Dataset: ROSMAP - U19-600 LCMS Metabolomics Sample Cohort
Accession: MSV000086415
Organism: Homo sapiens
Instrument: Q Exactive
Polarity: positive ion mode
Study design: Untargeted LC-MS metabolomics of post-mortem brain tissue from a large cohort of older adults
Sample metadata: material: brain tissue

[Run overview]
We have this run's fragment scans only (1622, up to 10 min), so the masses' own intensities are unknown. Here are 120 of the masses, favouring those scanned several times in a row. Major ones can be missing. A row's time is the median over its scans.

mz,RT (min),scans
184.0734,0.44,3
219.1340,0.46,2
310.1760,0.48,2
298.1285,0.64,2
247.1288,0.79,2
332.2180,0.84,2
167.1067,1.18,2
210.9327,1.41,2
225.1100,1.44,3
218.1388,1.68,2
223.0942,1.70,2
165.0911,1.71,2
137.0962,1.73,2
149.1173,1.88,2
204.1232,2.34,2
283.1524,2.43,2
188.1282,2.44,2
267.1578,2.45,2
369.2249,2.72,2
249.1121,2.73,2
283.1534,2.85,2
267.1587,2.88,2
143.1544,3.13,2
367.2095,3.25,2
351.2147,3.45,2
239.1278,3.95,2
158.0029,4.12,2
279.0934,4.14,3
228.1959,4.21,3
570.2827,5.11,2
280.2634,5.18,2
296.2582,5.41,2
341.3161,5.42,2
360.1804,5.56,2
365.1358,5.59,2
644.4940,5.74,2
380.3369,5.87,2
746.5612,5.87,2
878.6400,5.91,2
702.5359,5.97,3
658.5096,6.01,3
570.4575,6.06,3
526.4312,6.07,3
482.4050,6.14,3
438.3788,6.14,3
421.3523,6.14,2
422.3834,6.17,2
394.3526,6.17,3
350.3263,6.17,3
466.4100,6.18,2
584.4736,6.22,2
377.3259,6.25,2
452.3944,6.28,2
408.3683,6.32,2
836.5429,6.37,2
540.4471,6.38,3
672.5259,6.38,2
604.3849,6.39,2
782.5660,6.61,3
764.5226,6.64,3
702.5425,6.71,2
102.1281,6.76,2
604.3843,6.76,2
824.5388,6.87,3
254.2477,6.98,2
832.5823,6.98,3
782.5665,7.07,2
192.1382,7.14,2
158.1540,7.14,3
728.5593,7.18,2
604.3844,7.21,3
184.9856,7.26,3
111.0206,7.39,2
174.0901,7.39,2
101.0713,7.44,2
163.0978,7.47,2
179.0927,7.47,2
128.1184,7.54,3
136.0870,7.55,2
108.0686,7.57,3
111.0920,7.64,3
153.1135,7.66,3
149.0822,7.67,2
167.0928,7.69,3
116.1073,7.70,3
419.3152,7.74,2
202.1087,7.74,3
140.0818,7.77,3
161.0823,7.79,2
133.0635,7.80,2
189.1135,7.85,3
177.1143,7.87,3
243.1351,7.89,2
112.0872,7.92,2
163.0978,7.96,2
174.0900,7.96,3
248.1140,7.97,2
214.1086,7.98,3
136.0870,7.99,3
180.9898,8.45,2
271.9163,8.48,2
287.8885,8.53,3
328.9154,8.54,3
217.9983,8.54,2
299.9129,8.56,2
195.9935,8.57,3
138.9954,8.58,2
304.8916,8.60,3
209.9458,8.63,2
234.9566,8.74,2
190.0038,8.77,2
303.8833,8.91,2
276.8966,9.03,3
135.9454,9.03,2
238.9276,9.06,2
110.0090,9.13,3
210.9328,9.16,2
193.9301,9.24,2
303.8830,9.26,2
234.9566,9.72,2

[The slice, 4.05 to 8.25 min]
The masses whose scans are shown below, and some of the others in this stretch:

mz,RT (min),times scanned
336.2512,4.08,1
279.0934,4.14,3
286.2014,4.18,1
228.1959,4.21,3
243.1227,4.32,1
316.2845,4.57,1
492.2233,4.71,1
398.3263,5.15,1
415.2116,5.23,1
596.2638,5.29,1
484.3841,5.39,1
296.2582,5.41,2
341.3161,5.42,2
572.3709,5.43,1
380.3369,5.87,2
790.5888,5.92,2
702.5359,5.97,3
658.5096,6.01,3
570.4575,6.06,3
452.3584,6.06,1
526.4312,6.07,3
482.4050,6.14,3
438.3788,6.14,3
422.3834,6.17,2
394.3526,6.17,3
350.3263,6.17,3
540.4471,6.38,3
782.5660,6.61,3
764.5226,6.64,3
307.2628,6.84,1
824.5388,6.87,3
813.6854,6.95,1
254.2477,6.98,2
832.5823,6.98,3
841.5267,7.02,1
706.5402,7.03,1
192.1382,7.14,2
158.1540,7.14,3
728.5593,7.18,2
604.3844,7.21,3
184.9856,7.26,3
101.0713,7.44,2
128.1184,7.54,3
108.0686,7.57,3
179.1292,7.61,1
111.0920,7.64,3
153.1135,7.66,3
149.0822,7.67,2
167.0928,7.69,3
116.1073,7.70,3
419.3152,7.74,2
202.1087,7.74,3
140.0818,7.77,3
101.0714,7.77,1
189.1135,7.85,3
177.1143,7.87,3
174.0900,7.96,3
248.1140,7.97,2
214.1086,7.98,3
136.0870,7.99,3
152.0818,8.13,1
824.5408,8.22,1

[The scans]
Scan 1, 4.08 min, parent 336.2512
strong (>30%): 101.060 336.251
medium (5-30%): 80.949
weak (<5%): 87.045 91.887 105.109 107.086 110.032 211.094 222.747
Ion formula C18H35NNaO3+; adduct and structure open. Another ion of the same compound would help confirm this.
Peaks: 101.060 = C5H9O2+ | 336.251 = precursor

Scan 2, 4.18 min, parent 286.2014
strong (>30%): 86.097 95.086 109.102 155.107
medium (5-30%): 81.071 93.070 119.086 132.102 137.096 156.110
Ion formula C15H28NO4+; adduct and structure open. Likely class: Carboxylic acids and derivatives.
Peaks: 81.071 = C6H9+ | 86.097 = C5H12N+ | 93.070 = C7H9+ | 95.086 = C7H11+ | 109.102 = C8H13+ | 119.086 = C9H11+ | 132.102 = C6H14NO2+ | 137.096 = C9H13O+ | 155.107 = C9H15O2+

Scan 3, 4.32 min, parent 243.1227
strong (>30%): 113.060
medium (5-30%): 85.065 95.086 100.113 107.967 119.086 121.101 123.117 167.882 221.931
Tentatively C=C(C)C(=O)OCCOCCOC(=O)C(=C)C (C12H18O5, [M+H]+).
Ranked candidates for C12H18O5 [M+H]+: C=C(C)C(=O)OCCOCCOC(=O)C(=C)C 0.59 | something else 0.41
Peaks: 85.065 = C5H9O+ | 95.086 = C7H11+ | 113.060 = C6H9O2+ | 119.086 = C9H11+ | 121.101 = C9H13+ | 123.117 = C9H15+

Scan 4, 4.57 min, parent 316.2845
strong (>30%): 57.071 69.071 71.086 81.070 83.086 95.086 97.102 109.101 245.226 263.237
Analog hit: Neodihydroprotolichesterinic acid | CC1C(=O)OC(CCCCCCCCCC(C)(C)C)C1C(=O)O | [M+NH4]+ | delta -27.9949 | -CO. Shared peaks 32, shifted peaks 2. So [M+NH4]+ of C18H34O3. The formula is firmer than the structure.
Peaks: 57.071 = C4H9+ | 69.071 = C5H9+ | 71.086 = C5H11+ | 81.070 = C6H9+ | 83.086 = C6H11+ | 95.086 = C7H11+ | 97.102 = C7H13+ | 109.101 = C8H13+ | 245.226 = C18H29+ | 263.237 = C18H31O+ (2 H2O + NH3 lost)

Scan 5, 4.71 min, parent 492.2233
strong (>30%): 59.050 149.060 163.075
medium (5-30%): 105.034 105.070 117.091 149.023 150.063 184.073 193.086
C25H34NO9+; most likely C25H30O9 as [M+NH4]+. No structure assigned. Likely class: Benzene and substituted derivatives.
Peaks: 59.050 = C3H7O+ | 105.034 = C7H5O+ | 105.070 = C8H9+ | 117.091 = C6H13O2+ | 149.023 = C8H5O3+ | 149.060 = C9H9O2+ | 163.075 = C10H11O2+ | 193.086 = C11H13O3+

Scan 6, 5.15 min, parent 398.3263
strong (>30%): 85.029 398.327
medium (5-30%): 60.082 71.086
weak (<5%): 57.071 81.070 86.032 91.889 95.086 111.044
Ion formula C23H44NO4+; adduct and structure open. Likely class: Fatty Acyls.
Peaks: 57.071 = C4H9+ | 60.082 = C3H10N+ | 71.086 = C5H11+ | 85.029 = C4H5O2+ | 95.086 = C7H11+ | 398.327 = precursor

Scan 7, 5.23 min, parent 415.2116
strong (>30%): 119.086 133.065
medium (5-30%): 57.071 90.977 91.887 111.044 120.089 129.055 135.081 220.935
C24H31O6+; most likely C24H30O6 as [M+H]+. No structure assigned.
Ranked candidates for C24H30O6 [M+H]+: Dimethyldibenzylidene sorbitol, Cc1ccc(C2OC3COC(c4ccc(C)c(C)c4)OC3C(C(O)CO)O2)cc1C 0.17 | Cc1ccc(C2OCC(C3OC(c4ccc(C)c(C)c4)OC3C(O)CO)O2)cc1C 0.05 | CCc1ccc(C2OC3COC(c4ccc(CC)cc4)OC3C(C(O)CO)O2)cc1 0.04 | Cc1cc(C)cc(C2OC3COC(c4cc(C)cc(C)c4)OC3C(C(O)CO)O2)c1 0.04 | Cc1ccc(C2OC3COC(c4ccc(C)cc4C)OC3C(C(O)CO)O2)c(C)c1 0.03 | something else 0.67
Peaks: 57.071 = C4H9+ | 111.044 = C6H7O2+ | 119.086 = C9H11+ | 129.055 = C6H9O3+ | 133.065 = C9H9O+ | 135.081 = C9H11O+

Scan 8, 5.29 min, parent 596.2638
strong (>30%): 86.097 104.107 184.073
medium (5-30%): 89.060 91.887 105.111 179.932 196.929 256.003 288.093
Small ions: 104.107 C5H14NO+, 89.060 C4H9O2+, 86.097 C5H12N+. Commonly read as 104.107 (choline), though other structures fit.

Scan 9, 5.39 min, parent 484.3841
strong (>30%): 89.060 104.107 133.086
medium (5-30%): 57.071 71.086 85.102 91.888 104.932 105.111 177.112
Ion formula C24H54NO8+; adduct and structure open.
Peaks: 57.071 = C4H9+ | 71.086 = C5H11+ | 85.102 = C6H13+ | 89.060 = C4H9O2+ | 133.086 = C6H13O3+ | 177.112 = C8H17O4+

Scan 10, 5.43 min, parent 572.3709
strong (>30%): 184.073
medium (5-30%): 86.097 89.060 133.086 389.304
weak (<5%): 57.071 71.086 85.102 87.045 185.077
Level 3: LPC 22:4 | C30H54NO7P | [M+H]+. The chain is known only by its carbons and double bonds.
Peaks: 57.071 = C4H9+ | 71.086 = C5H11+ | 86.097 = C5H12N+ | 184.073 = C5H15NO4P+

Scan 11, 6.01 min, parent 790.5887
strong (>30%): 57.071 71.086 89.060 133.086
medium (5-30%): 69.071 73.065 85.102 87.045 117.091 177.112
C39H84NO14+; most likely C39H80O14 as [M+NH4]+. No structure assigned.
Ranked candidates for C39H80O14 [M+NH4]+: CCCCCCCCCCCCCOCCOCCOCCOCCOCCOCCOCCOCCOCCOCCOCCOCCOCCO 0.26 | CC(C)CCCCCCCCCCOCCOCCOCCOCCOCCOCCOCCOCCOCCOCCOCCOCCOCCO 0.05 | something else 0.69
Peaks: 57.071 = C4H9+ | 69.071 = C5H9+ | 71.086 = C5H11+ | 73.065 = C4H9O+ | 85.102 = C6H13+ | 87.045 = C4H7O2+ | 89.060 = C4H9O2+ | 117.091 = C6H13O2+ | 133.086 = C6H13O3+ | 177.112 = C8H17O4+

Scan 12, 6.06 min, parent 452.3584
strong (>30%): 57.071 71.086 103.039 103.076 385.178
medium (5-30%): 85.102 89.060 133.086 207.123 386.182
C23H50NO7+; most likely C23H46O7 as [M+NH4]+. No structure assigned.
Peaks: 57.071 = C4H9+ | 71.086 = C5H11+ | 85.102 = C6H13+ | 89.060 = C4H9O2+ | 103.039 = C4H7O3+ | 103.076 = C5H11O2+ | 133.086 = C6H13O3+ | 207.123 = C9H19O5+

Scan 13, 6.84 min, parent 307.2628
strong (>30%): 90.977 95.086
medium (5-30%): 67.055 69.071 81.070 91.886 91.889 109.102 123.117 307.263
Ion formula C20H35O2+; adduct and structure open. Much of the strong signal is not assigned to this ion.

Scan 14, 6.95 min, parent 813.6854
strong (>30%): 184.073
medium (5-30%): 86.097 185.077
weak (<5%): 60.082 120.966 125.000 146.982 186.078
[M+H]+ of SM 42:2;O2, C47H93N2O6P.
Peaks: 86.097 = C5H12N+ | 125.000 = C2H6O4P+ | 184.073 = C5H15NO4P+

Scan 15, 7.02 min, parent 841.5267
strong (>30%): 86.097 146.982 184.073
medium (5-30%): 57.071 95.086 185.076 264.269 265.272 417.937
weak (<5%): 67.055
Small ions: 95.086 C7H11+, 86.097 C5H12N+.

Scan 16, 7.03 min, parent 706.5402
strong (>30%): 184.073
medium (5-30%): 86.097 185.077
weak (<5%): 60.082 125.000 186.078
Lipid: PC 30:0 (C38H76NO8P, [M+H]+).
Peaks: 86.097 = C5H12N+ | 125.000 = C2H6O4P+ | 184.073 = C5H15NO4P+

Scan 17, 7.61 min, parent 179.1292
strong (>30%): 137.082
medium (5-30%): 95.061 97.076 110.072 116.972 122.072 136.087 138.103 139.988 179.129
Ion formula C9H15N4+; adduct and structure open.
Peaks: 95.061 = C5H7N2+ (C4H8N2 lost) | 97.076 = C5H9N2+ (C4H6N2 lost) | 110.072 = C5H8N3+ (C4H7N lost) | 122.072 = C6H8N3+ (C3H7N lost) | 136.087 = C7H10N3+ (C2H5N lost) | 137.082 = C6H9N4+ (C3H6 lost) | 138.103 = C7H12N3+ (C2H3N lost) | 179.129 = precursor

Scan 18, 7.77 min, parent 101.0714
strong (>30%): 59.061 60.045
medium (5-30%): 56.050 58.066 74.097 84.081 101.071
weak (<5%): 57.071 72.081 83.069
Ion formula C4H9N2O+; adduct and structure open.
Peaks: 56.050 = C3H6N+ (CH3NO lost) | 58.066 = C3H8N+ (HNCO lost) | 59.061 = C2H7N2+ (C2H2O lost) | 60.045 = C2H6NO+ (C2H3N lost) | 101.071 = precursor

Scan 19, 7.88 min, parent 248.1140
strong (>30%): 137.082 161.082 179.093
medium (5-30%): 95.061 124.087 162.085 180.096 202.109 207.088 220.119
Tentative composition C11H14N5O2+.
Peaks: 95.061 = C5H7N2+ | 124.087 = C6H10N3+ | 137.082 = C6H9N4+ | 161.082 = C8H9N4+ (C3H5NO2 lost) | 179.093 = C8H11N4O+ (C3H3NO lost) | 202.109 = C10H12N5+ (CH2O2 lost) | 207.088 = C9H11N4O2+ (C2H3N lost) | 220.119 = C10H14N5O+ (CO lost)

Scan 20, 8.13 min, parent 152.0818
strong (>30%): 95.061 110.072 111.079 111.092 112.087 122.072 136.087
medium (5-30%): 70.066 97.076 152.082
Ion formula C7H10N3O+; adduct and structure open.
Peaks: 70.066 = C4H8N+ (C3H2N2O lost) | 95.061 = C5H7N2+ (C2H3NO lost) | 97.076 = C5H9N2+ (C2HNO lost) | 110.072 = C5H8N3+ (C2H2O lost) | 122.072 = C6H8N3+ (CH2O lost) | 152.082 = precursor

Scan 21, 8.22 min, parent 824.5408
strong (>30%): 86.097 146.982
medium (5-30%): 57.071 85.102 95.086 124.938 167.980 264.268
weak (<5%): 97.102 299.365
Small ions: 95.086 C7H11+, 86.097 C5H12N+, 85.102 C6H13+. Commonly read as 86.097 (leucine or isoleucine immonium), though other structures fit.

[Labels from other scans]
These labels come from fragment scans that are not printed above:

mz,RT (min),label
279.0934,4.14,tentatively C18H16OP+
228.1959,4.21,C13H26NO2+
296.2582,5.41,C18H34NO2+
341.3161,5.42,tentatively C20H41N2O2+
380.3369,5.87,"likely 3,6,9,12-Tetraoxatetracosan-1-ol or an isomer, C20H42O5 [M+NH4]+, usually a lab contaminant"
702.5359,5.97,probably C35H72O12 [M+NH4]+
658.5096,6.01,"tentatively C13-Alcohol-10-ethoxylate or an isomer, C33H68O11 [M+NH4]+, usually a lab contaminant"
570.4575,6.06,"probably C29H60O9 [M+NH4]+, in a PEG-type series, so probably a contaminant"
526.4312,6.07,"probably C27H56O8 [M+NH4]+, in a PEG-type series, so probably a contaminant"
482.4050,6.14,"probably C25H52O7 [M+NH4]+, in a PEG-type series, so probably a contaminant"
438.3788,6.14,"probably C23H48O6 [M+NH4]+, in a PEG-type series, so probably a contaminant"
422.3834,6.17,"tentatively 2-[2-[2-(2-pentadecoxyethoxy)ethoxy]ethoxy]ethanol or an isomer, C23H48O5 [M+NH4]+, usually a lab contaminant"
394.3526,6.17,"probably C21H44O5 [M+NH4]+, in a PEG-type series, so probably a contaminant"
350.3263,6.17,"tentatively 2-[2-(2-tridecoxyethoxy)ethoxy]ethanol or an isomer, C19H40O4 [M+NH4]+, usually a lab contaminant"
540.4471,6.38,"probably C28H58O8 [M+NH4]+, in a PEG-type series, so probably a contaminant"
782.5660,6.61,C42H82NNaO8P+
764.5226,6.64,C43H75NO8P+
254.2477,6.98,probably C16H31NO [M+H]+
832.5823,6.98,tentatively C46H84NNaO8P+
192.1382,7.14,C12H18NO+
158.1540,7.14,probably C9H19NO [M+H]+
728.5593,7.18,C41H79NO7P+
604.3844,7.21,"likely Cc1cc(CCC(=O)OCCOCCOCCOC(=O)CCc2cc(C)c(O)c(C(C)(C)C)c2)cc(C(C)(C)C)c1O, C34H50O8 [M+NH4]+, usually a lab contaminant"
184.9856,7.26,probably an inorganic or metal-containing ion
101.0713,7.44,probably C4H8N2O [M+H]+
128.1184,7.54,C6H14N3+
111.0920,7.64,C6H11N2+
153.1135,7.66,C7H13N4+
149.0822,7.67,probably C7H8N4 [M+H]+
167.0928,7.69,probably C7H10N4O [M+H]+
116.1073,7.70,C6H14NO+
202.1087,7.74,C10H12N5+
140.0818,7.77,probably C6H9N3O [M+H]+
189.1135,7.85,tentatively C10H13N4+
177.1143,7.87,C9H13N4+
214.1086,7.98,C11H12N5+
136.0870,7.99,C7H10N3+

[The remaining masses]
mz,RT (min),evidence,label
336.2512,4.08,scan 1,probably C18H35NNaO3+
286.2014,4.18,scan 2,C15H28NO4+
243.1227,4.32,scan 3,"tentatively C=C(C)C(=O)OCCOCCOC(=O)C(=C)C, C12H18O5 [M+H]+, usually a lab contaminant"
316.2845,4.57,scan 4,probably C18H34O3 [M+NH4]+
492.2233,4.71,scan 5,probably C25H30O9 [M+NH4]+
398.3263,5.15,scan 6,C23H44NO4+
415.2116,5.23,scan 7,probably C24H30O6 [M+H]+
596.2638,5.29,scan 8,unassigned
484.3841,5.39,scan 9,C24H54NO8+
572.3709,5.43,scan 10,"LPC 22:4, C30H54NO7P [M+H]+"
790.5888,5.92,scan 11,probably C39H80O14 [M+NH4]+
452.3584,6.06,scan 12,probably C23H46O7 [M+NH4]+
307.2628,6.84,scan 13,probably C20H35O2+ (the spectrum may be mixed)
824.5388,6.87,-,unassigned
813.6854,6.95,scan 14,"SM 42:2;O2, C47H93N2O6P [M+H]+"
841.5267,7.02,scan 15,unassigned
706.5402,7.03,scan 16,"PC 30:0, C38H76NO8P [M+H]+"
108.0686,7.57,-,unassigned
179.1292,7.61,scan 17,C9H15N4+
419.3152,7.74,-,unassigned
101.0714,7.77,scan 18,C4H9N2O+
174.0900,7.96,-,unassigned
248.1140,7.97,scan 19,tentatively C11H14N5O2+
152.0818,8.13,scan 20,C7H10N3O+
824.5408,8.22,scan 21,unassigned